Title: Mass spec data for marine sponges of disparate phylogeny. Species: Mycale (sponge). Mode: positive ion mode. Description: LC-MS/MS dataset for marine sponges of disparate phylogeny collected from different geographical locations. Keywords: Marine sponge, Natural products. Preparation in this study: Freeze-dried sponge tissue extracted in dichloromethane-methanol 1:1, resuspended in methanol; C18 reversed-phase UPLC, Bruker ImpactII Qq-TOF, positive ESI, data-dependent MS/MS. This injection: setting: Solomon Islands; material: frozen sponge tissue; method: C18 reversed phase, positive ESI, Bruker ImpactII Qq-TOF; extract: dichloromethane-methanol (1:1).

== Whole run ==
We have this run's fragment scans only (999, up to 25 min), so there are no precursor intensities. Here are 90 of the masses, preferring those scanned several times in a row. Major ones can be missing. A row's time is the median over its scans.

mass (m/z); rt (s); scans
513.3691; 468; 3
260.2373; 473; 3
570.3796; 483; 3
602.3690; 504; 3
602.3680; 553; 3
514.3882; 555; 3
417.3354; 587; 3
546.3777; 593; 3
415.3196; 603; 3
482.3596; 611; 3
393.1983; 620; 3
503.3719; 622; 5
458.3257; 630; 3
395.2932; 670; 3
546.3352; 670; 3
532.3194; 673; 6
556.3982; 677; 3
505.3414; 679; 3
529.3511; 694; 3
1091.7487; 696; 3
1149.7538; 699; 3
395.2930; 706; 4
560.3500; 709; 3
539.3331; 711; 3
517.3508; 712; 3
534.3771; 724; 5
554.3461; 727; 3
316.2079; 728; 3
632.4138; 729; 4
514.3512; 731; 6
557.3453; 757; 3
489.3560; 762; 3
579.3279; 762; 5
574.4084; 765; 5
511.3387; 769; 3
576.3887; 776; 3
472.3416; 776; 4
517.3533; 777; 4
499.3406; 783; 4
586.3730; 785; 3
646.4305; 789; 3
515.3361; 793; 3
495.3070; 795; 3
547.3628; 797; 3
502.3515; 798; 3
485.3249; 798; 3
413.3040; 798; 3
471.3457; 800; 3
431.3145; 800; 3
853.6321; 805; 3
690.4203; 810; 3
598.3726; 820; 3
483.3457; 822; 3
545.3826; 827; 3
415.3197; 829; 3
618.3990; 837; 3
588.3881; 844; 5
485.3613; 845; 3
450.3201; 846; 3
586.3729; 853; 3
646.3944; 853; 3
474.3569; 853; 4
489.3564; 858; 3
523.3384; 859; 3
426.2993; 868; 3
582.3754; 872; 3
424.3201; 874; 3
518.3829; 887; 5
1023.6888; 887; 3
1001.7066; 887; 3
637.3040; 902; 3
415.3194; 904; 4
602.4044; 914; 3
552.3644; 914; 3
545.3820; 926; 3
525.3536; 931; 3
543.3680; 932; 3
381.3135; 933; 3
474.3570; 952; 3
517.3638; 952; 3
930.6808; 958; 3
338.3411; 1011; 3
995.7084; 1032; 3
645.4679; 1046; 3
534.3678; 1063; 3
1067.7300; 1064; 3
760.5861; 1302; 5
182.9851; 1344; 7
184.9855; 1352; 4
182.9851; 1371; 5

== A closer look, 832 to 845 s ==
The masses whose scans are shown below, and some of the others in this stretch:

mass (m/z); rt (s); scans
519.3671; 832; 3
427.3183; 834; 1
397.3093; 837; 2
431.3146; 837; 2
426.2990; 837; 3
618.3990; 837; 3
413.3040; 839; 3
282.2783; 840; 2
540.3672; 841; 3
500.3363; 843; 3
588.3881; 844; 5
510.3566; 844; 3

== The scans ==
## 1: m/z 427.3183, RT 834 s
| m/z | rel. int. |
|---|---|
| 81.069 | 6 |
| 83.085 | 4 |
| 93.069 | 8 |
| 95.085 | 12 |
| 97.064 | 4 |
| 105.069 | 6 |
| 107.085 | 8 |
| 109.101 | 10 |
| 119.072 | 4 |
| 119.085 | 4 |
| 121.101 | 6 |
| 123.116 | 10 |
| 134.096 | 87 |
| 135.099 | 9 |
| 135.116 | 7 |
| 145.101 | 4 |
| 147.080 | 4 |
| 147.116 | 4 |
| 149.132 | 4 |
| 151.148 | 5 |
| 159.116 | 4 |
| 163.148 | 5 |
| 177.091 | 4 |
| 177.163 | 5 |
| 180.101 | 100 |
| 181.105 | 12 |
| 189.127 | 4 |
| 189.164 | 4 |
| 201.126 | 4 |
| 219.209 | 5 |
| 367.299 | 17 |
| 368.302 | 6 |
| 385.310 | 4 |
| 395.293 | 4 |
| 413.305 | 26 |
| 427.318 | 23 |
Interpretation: Best ion formula, uncertain: C28H43O3+. This spectrum alone may not be enough to confirm it. Some main peaks are unassigned, so the spectrum may be mixed.

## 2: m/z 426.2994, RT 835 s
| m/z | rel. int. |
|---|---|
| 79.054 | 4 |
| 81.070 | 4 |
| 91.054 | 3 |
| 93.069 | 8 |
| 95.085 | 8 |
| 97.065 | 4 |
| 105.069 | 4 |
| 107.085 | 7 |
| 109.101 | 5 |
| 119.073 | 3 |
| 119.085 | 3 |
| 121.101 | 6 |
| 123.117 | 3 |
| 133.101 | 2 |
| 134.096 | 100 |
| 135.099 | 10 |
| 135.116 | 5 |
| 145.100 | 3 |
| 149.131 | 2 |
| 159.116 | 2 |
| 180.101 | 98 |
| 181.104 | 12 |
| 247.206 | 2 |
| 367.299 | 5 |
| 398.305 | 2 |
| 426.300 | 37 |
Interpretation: Likely formula C27H39NO3 ([M+H]+, ion C27H40NO3+).
Assigned peaks:
- 79.054: C6H7+
- 81.070: C6H9+
- 93.069: C7H9+
- 95.085: C7H11+
- 97.065: C6H9O+
- 105.069: C8H9+
- 107.085: C8H11+
- 109.101: C8H13+
- 134.096: C9H12N+
- 180.101: C10H14NO2+
- 367.299: C26H39O+
- 426.300: C27H40NO3+ precursor
Possible structures for C27H39NO3 [M+H]+ (probability):
- 0.44 Spongidepsin, C#CCCCC1CC(C)CCC(C)CC(C)C(=O)N(C)C(Cc2ccccc2)C(=O)O1
- 0.56 something else

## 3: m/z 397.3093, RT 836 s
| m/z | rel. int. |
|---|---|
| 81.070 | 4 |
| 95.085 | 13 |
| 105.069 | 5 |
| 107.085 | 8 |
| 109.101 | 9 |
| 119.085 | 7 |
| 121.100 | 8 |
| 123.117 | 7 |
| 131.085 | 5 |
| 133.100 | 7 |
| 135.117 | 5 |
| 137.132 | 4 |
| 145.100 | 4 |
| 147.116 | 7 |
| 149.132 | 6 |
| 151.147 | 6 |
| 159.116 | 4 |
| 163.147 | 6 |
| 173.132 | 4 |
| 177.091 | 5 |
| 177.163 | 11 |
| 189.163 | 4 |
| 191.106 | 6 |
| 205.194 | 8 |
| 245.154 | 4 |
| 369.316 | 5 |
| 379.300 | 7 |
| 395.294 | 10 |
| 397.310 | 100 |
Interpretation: Ion formula C27H41O2+; adduct and structure open.
Assigned peaks:
- 81.070: C6H9+
- 95.085: C7H11+
- 105.069: C8H9+
- 107.085: C8H11+
- 109.101: C8H13+
- 119.085: C9H11+
- 131.085: C10H11+
- 133.100: C10H13+
- 145.100: C11H13+
- 147.116: C11H15+
- 149.132: C11H17+
- 159.116: C12H15+
- 163.147: C12H19+
- 173.132: C13H17+
- 177.091: C11H13O2+
- 177.163: C13H21+
- 189.163: C14H21+
- 191.106: C12H15O2+
- 245.154: C16H21O2+
- 369.316: C26H41O+
- 379.300: C27H39O+
- 397.310: C27H41O2+ precursor

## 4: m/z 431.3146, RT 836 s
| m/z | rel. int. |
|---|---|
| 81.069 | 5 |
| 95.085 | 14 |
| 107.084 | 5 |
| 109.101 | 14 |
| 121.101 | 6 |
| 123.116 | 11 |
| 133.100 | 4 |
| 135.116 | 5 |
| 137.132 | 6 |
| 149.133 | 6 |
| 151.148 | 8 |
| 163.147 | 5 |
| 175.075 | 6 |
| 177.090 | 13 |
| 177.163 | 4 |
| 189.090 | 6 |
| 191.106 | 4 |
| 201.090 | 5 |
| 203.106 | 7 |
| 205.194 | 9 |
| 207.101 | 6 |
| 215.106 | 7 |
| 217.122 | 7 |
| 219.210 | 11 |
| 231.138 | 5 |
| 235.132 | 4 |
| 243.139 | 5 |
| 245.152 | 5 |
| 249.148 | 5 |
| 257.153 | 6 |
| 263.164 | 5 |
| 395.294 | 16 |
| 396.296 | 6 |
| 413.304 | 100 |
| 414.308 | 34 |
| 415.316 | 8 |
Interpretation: Likely formula C27H42O4 ([M+H]+, ion C27H43O4+).
Assigned peaks:
- 81.069: C6H9+
- 95.085: C7H11+
- 107.084: C8H11+
- 109.101: C8H13+
- 149.133: C11H17+
- 163.147: C12H19+
- 175.075: C11H11O2+
- 177.090: C11H13O2+
- 189.090: C12H13O2+
- 201.090: C13H13O2+
- 203.106: C13H15O2+
- 207.101: C12H15O3+
- 215.106: C14H15O2+
- 217.122: C14H17O2+
- 219.210: C16H27+
- 231.138: C15H19O2+
- 235.132: C14H19O3+
- 243.139: C16H19O2+
- 245.152: C16H21O2+
- 249.148: C15H21O3+
- 257.153: C17H21O2+
- 263.164: C16H23O3+
- 395.294: C27H39O2+
- 413.304: C27H41O3+

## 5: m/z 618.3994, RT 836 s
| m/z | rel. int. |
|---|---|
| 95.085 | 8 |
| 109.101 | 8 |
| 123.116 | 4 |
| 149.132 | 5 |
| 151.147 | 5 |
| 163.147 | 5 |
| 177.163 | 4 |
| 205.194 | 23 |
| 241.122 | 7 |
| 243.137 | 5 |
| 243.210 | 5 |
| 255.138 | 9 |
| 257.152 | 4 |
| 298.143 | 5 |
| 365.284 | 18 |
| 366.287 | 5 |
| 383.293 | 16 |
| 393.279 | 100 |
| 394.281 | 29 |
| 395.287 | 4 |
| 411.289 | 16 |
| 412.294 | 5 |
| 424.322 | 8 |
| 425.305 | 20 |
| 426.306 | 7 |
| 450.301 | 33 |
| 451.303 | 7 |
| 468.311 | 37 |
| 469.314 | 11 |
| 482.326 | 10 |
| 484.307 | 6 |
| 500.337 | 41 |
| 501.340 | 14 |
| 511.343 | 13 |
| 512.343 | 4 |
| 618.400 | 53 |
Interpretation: Likely formula C35H55NO8 ([M+H]+, ion C35H56NO8+).
Assigned peaks:
- 95.085: C7H11+
- 109.101: C8H13+
- 149.132: C11H17+
- 163.147: C12H19+
- 177.163: C13H21+
- 241.122: C16H17O2+
- 243.137: C16H19O2+
- 243.210: C18H27+
- 255.138: C17H19O2+
- 257.152: C17H21O2+
- 298.143: C18H20NO3+
- 365.284: C26H37O+
- 383.293: C26H39O2+
- 393.279: C27H37O2+
- 411.289: C27H39O3+
- 424.322: C28H42NO2+
- 425.305: C28H41O3+
- 468.311: C29H42NO4+
- 482.326: C30H44NO4+
- 484.307: C29H42NO5+
- 500.337: C30H46NO5+
- 511.343: C32H47O5+
- 618.400: C35H56NO8+ precursor

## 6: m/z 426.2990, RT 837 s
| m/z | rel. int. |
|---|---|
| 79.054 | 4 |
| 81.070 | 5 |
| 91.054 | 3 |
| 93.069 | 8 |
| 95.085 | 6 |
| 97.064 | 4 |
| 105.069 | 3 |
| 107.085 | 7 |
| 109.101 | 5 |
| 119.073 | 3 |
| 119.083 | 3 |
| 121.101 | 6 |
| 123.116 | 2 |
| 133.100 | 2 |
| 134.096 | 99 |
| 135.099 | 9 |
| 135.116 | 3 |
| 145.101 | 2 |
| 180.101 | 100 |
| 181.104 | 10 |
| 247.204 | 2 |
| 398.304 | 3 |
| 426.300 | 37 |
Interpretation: Likely formula C27H39NO3 ([M+H]+, ion C27H40NO3+).
Assigned peaks:
- 81.070: C6H9+
- 93.069: C7H9+
- 95.085: C7H11+
- 97.064: C6H9O+
- 107.085: C8H11+
- 109.101: C8H13+
- 134.096: C9H12N+
- 180.101: C10H14NO2+
- 426.300: C27H40NO3+ precursor
Possible structures for C27H39NO3 [M+H]+ (probability):
- 0.44 Spongidepsin, C#CCCCC1CC(C)CCC(C)CC(C)C(=O)N(C)C(Cc2ccccc2)C(=O)O1
- 0.56 something else

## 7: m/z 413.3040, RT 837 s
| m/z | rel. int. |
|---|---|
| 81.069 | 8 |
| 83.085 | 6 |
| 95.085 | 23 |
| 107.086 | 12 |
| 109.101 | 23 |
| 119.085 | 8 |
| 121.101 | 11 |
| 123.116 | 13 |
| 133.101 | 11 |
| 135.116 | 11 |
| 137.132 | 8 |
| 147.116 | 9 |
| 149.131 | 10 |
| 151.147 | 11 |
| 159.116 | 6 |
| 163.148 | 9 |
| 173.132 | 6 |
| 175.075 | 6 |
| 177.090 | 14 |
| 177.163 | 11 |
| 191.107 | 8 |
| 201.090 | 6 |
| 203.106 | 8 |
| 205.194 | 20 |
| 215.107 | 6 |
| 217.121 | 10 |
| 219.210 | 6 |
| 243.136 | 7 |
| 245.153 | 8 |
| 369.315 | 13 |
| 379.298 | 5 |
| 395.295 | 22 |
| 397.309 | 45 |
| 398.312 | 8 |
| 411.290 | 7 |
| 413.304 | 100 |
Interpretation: Appears at about the same time as scan 4, and the two masses fit one molecule, C27H42O4, as [M+H]+ there and [M+H-H2O]+ here. So this ion is probably C27H41O3+.
Assigned peaks:
- 81.069: C6H9+
- 83.085: C6H11+
- 95.085: C7H11+
- 107.086: C8H11+
- 109.101: C8H13+
- 119.085: C9H11+
- 133.101: C10H13+
- 147.116: C11H15+
- 149.131: C11H17+
- 159.116: C12H15+
- 163.148: C12H19+
- 173.132: C13H17+
- 175.075: C11H11O2+
- 177.090: C11H13O2+
- 177.163: C13H21+
- 191.107: C12H15O2+
- 201.090: C13H13O2+
- 203.106: C13H15O2+
- 215.107: C14H15O2+
- 217.121: C14H17O2+
- 219.210: C16H27+
- 243.136: C16H19O2+
- 245.153: C16H21O2+
- 369.315: C26H41O+
- 395.295: C27H39O2+
- 413.304: C27H41O3+ precursor

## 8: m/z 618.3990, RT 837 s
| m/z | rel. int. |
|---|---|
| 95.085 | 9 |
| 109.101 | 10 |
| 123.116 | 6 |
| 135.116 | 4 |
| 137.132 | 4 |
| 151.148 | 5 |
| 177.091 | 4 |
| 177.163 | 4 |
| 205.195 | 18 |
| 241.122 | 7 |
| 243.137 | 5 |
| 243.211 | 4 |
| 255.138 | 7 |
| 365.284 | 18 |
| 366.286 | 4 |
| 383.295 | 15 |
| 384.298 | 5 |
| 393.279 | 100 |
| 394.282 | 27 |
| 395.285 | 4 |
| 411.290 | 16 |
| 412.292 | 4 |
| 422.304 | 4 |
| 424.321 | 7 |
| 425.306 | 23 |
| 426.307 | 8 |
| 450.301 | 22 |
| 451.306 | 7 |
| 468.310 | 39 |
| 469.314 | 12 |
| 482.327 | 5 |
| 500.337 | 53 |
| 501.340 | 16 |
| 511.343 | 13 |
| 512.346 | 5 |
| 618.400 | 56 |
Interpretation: Likely formula C35H55NO8 ([M+H]+, ion C35H56NO8+).
Assigned peaks:
- 95.085: C7H11+
- 109.101: C8H13+
- 177.163: C13H21+
- 241.122: C16H17O2+
- 243.137: C16H19O2+
- 243.211: C18H27+
- 255.138: C17H19O2+
- 365.284: C26H37O+
- 383.295: C26H39O2+
- 393.279: C27H37O2+
- 411.290: C27H39O3+
- 422.304: C28H40NO2+
- 424.321: C28H42NO2+
- 425.306: C28H41O3+
- 468.310: C29H42NO4+
- 482.327: C30H44NO4+
- 500.337: C30H46NO5+
- 511.343: C32H47O5+
- 618.400: C35H56NO8+ precursor

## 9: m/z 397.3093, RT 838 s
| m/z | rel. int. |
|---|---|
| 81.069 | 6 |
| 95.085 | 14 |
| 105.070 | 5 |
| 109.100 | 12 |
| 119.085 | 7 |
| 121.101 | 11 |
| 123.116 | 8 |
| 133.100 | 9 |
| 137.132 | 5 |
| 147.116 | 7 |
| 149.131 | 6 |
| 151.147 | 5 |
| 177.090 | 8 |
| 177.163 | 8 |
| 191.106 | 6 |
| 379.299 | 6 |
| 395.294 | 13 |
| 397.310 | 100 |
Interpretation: Ion formula C27H41O2+; adduct and structure open.
Assigned peaks:
- 81.069: C6H9+
- 95.085: C7H11+
- 105.070: C8H9+
- 109.100: C8H13+
- 119.085: C9H11+
- 133.100: C10H13+
- 147.116: C11H15+
- 149.131: C11H17+
- 177.090: C11H13O2+
- 177.163: C13H21+
- 191.106: C12H15O2+
- 379.299: C27H39O+
- 397.310: C27H41O2+ precursor

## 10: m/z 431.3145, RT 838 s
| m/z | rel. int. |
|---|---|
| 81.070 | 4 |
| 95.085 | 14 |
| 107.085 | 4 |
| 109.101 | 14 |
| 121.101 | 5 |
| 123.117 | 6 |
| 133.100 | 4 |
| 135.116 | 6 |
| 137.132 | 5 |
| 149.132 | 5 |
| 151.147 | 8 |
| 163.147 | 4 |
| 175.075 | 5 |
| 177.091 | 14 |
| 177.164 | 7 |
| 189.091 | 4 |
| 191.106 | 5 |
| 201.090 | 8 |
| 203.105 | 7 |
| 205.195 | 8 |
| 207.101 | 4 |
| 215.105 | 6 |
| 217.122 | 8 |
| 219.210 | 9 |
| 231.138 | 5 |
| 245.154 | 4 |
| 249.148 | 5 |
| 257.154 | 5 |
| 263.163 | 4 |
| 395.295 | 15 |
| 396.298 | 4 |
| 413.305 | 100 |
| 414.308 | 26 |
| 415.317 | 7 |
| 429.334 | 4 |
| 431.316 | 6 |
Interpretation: Ion formula C27H43O4+; adduct and structure open.
Assigned peaks:
- 81.070: C6H9+
- 95.085: C7H11+
- 107.085: C8H11+
- 109.101: C8H13+
- 133.100: C10H13+
- 149.132: C11H17+
- 163.147: C12H19+
- 175.075: C11H11O2+
- 177.091: C11H13O2+
- 177.164: C13H21+
- 189.091: C12H13O2+
- 191.106: C12H15O2+
- 201.090: C13H13O2+
- 203.105: C13H15O2+
- 207.101: C12H15O3+
- 215.105: C14H15O2+
- 217.122: C14H17O2+
- 219.210: C16H27+
- 231.138: C15H19O2+
- 249.148: C15H21O3+
- 257.154: C17H21O2+
- 263.163: C16H23O3+
- 395.295: C27H39O2+
- 413.305: C27H41O3+
- 431.316: C27H43O4+ precursor

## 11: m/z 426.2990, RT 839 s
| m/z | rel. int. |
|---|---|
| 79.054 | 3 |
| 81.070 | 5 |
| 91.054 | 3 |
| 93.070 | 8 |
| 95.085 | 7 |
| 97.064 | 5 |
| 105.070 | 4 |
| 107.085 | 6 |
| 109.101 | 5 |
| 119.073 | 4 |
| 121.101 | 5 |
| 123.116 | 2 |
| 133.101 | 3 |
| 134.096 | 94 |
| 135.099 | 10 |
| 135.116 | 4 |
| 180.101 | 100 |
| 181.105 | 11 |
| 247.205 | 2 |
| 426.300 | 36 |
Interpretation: Likely formula C27H39NO3 ([M+H]+, ion C27H40NO3+).
Assigned peaks:
- 81.070: C6H9+
- 93.070: C7H9+
- 95.085: C7H11+
- 97.064: C6H9O+
- 107.085: C8H11+
- 109.101: C8H13+
- 134.096: C9H12N+
- 180.101: C10H14NO2+
- 426.300: C27H40NO3+ precursor
Possible structures for C27H39NO3 [M+H]+ (probability):
- 0.44 Spongidepsin, C#CCCCC1CC(C)CCC(C)CC(C)C(=O)N(C)C(Cc2ccccc2)C(=O)O1
- 0.56 something else

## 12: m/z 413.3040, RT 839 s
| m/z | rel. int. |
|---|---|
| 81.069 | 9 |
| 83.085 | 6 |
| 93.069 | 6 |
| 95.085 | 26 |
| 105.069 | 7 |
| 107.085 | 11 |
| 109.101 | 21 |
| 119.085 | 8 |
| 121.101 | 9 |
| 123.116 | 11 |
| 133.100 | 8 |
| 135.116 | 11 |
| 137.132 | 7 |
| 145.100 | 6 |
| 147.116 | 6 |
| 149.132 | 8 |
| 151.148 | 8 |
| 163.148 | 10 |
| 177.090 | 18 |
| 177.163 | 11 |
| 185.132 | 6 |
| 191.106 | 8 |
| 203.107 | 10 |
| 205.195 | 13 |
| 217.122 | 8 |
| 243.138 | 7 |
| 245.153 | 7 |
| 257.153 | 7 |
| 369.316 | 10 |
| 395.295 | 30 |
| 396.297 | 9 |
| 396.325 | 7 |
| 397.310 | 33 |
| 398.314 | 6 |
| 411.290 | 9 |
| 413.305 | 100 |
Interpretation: Elutes with scan 4, and the two masses fit one molecule, C27H42O4, as [M+H]+ there and [M+H-H2O]+ here. That would make the ion C27H41O3+.
Assigned peaks:
- 81.069: C6H9+
- 83.085: C6H11+
- 93.069: C7H9+
- 95.085: C7H11+
- 105.069: C8H9+
- 107.085: C8H11+
- 109.101: C8H13+
- 119.085: C9H11+
- 133.100: C10H13+
- 145.100: C11H13+
- 147.116: C11H15+
- 149.132: C11H17+
- 163.148: C12H19+
- 177.090: C11H13O2+
- 177.163: C13H21+
- 185.132: C14H17+
- 191.106: C12H15O2+
- 203.107: C13H15O2+
- 217.122: C14H17O2+
- 243.138: C16H19O2+
- 245.153: C16H21O2+
- 257.153: C17H21O2+
- 369.316: C26H41O+
- 395.295: C27H39O2+
- 413.305: C27H41O3+ precursor

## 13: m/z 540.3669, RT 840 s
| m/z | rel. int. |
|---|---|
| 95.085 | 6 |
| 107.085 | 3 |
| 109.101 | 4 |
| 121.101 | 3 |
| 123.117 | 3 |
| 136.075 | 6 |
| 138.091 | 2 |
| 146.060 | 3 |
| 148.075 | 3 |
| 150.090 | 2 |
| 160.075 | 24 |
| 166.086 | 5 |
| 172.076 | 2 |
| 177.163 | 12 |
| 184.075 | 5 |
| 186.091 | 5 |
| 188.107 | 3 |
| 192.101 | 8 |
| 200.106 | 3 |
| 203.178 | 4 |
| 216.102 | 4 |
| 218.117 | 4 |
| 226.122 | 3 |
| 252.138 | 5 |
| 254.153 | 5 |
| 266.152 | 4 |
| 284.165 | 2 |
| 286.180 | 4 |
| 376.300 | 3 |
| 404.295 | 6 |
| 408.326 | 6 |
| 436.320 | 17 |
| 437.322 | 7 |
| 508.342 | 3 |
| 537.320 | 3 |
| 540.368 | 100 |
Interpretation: Formula candidates: C33H50NO5+, score 0.47. Mass differences fit CH4O to 508.342, C5H8O4 to 408.326. Low-mass fragments fit 109.101 C8H13+, 107.085 C8H11+, 95.085 C7H11+.

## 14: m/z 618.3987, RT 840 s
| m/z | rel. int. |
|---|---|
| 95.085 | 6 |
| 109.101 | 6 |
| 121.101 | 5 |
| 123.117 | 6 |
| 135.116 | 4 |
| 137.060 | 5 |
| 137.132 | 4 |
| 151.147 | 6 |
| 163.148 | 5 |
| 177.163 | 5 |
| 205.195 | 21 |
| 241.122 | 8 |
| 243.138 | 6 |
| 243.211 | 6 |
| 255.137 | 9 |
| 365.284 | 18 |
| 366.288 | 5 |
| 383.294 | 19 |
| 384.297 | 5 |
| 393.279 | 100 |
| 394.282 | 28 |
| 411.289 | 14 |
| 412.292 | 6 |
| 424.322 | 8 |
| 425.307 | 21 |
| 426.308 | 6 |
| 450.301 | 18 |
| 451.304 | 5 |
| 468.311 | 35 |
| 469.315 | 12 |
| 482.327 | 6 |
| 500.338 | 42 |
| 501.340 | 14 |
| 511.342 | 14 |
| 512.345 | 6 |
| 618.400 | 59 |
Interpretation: Likely formula C35H55NO8 ([M+H]+, ion C35H56NO8+).
Assigned peaks:
- 95.085: C7H11+
- 109.101: C8H13+
- 137.060: C8H9O2+
- 163.148: C12H19+
- 177.163: C13H21+
- 241.122: C16H17O2+
- 243.138: C16H19O2+
- 243.211: C18H27+
- 255.137: C17H19O2+
- 365.284: C26H37O+
- 383.294: C26H39O2+
- 393.279: C27H37O2+
- 411.289: C27H39O3+
- 468.311: C29H42NO4+
- 482.327: C30H44NO4+
- 500.338: C30H46NO5+
- 511.342: C32H47O5+
- 618.400: C35H56NO8+ precursor

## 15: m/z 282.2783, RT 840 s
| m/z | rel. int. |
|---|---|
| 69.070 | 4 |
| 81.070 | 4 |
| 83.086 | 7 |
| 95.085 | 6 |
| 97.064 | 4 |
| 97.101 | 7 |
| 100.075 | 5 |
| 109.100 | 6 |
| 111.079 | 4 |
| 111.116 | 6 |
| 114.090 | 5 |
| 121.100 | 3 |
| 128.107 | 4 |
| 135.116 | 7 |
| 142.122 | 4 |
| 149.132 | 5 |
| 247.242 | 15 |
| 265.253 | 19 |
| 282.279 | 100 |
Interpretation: A weak lead: FA 18:1 amide, C18H35NO, [M+H]+.
Assigned peaks:
- 69.070: C5H9+
- 81.070: C6H9+
- 83.086: C6H11+
- 95.085: C7H11+
- 97.064: C6H9O+
- 97.101: C7H13+
- 100.075: C5H10NO+
- 109.100: C8H13+
- 111.079: C7H11O+
- 111.116: C8H15+
- 114.090: C6H12NO+
- 128.107: C7H14NO+
- 142.122: C8H16NO+
- 149.132: C11H17+
- 247.242: C18H31+
- 265.253: C18H33O+
- 282.279: C18H36NO+ precursor

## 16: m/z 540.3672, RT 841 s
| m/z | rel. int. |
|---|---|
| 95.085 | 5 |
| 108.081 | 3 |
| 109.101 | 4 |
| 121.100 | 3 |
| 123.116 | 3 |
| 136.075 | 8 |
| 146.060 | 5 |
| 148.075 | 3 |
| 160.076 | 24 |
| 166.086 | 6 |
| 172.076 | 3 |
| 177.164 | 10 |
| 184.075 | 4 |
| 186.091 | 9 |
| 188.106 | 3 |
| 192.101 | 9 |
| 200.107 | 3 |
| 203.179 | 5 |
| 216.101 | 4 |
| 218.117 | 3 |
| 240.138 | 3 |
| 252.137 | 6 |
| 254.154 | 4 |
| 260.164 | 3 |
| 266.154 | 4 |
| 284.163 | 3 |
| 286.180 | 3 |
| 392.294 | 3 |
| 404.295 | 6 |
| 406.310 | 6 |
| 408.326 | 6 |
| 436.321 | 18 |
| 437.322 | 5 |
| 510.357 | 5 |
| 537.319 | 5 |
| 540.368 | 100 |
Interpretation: Formula candidates: C33H50NO5+, score 0.46. Mass differences fit CH2O to 510.357, C5H8O4 to 408.326. Low-mass fragments fit 109.101 C8H13+, 108.081 C7H10N+, 95.085 C7H11+.

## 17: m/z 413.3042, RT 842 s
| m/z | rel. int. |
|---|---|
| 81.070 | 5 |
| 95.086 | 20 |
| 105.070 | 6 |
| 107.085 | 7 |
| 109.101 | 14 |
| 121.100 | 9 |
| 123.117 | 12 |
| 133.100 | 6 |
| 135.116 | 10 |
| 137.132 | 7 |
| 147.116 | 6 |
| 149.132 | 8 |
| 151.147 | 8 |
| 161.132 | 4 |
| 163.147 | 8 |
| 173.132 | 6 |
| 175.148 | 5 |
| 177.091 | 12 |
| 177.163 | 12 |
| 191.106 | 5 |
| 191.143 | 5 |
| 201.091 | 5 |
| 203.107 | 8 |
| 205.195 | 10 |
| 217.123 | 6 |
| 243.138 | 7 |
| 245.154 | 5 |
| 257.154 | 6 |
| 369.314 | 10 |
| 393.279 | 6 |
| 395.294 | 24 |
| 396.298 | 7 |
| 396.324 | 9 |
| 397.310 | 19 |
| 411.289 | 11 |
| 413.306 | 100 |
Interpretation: Elutes with scan 4, and the two masses fit one molecule, C27H42O4, as [M+H]+ there and [M+H-H2O]+ here. That would make the ion C27H41O3+.
Assigned peaks:
- 81.070: C6H9+
- 95.086: C7H11+
- 105.070: C8H9+
- 107.085: C8H11+
- 109.101: C8H13+
- 133.100: C10H13+
- 147.116: C11H15+
- 149.132: C11H17+
- 161.132: C12H17+
- 163.147: C12H19+
- 173.132: C13H17+
- 175.148: C13H19+
- 177.091: C11H13O2+
- 177.163: C13H21+
- 191.106: C12H15O2+
- 191.143: C13H19O+
- 201.091: C13H13O2+
- 203.107: C13H15O2+
- 217.123: C14H17O2+
- 243.138: C16H19O2+
- 245.154: C16H21O2+
- 257.154: C17H21O2+
- 369.314: C26H41O+
- 395.294: C27H39O2+
- 413.306: C27H41O3+ precursor

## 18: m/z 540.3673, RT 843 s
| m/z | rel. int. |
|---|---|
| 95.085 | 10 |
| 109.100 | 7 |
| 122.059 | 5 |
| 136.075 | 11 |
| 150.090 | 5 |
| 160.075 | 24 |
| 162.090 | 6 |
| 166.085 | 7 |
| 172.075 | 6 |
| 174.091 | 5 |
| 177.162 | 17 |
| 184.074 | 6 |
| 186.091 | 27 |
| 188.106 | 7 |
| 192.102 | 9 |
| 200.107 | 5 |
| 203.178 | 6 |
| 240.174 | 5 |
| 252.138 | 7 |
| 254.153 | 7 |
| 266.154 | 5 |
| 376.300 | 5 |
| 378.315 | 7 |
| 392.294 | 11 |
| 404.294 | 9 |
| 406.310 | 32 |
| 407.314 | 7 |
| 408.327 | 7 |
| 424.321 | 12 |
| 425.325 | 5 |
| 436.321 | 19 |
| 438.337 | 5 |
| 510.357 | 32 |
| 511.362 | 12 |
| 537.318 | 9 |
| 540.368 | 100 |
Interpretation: Formula candidates: C33H50NO5+, score 0.47. Mass differences fit CH2O to 510.357, C5H8O4 to 408.327, C6H10O5 to 378.315. Low-mass fragments fit 95.085 C7H11+.

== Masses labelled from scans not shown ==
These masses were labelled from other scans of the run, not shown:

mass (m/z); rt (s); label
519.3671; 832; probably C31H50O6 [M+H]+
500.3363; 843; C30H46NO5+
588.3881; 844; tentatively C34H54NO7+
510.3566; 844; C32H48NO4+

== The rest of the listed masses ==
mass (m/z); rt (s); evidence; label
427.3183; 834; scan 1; tentatively C28H43O3+ (the spectrum may be mixed)
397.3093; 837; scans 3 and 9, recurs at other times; C27H41O2+ (perhaps background, or a peak's tail)
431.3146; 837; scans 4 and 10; probably C27H42O4 [M+H]+
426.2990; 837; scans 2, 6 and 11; probably C27H39NO3 [M+H]+
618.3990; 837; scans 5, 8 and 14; probably C35H55NO8 [M+H]+
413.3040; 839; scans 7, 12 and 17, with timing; probably [M+H-H2O]+ of the molecule that gives 431.3146 (C27H42O4)
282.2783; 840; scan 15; tentatively FA 18:1 amide, C18H35NO [M+H]+, usually a lab contaminant
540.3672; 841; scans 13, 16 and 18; unlabelled

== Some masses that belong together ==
- At 837 s, 2 masses probably come from one molecule, C27H42O4: 431.3146 [M+H]+ and 413.3040 [M+H-H2O]+.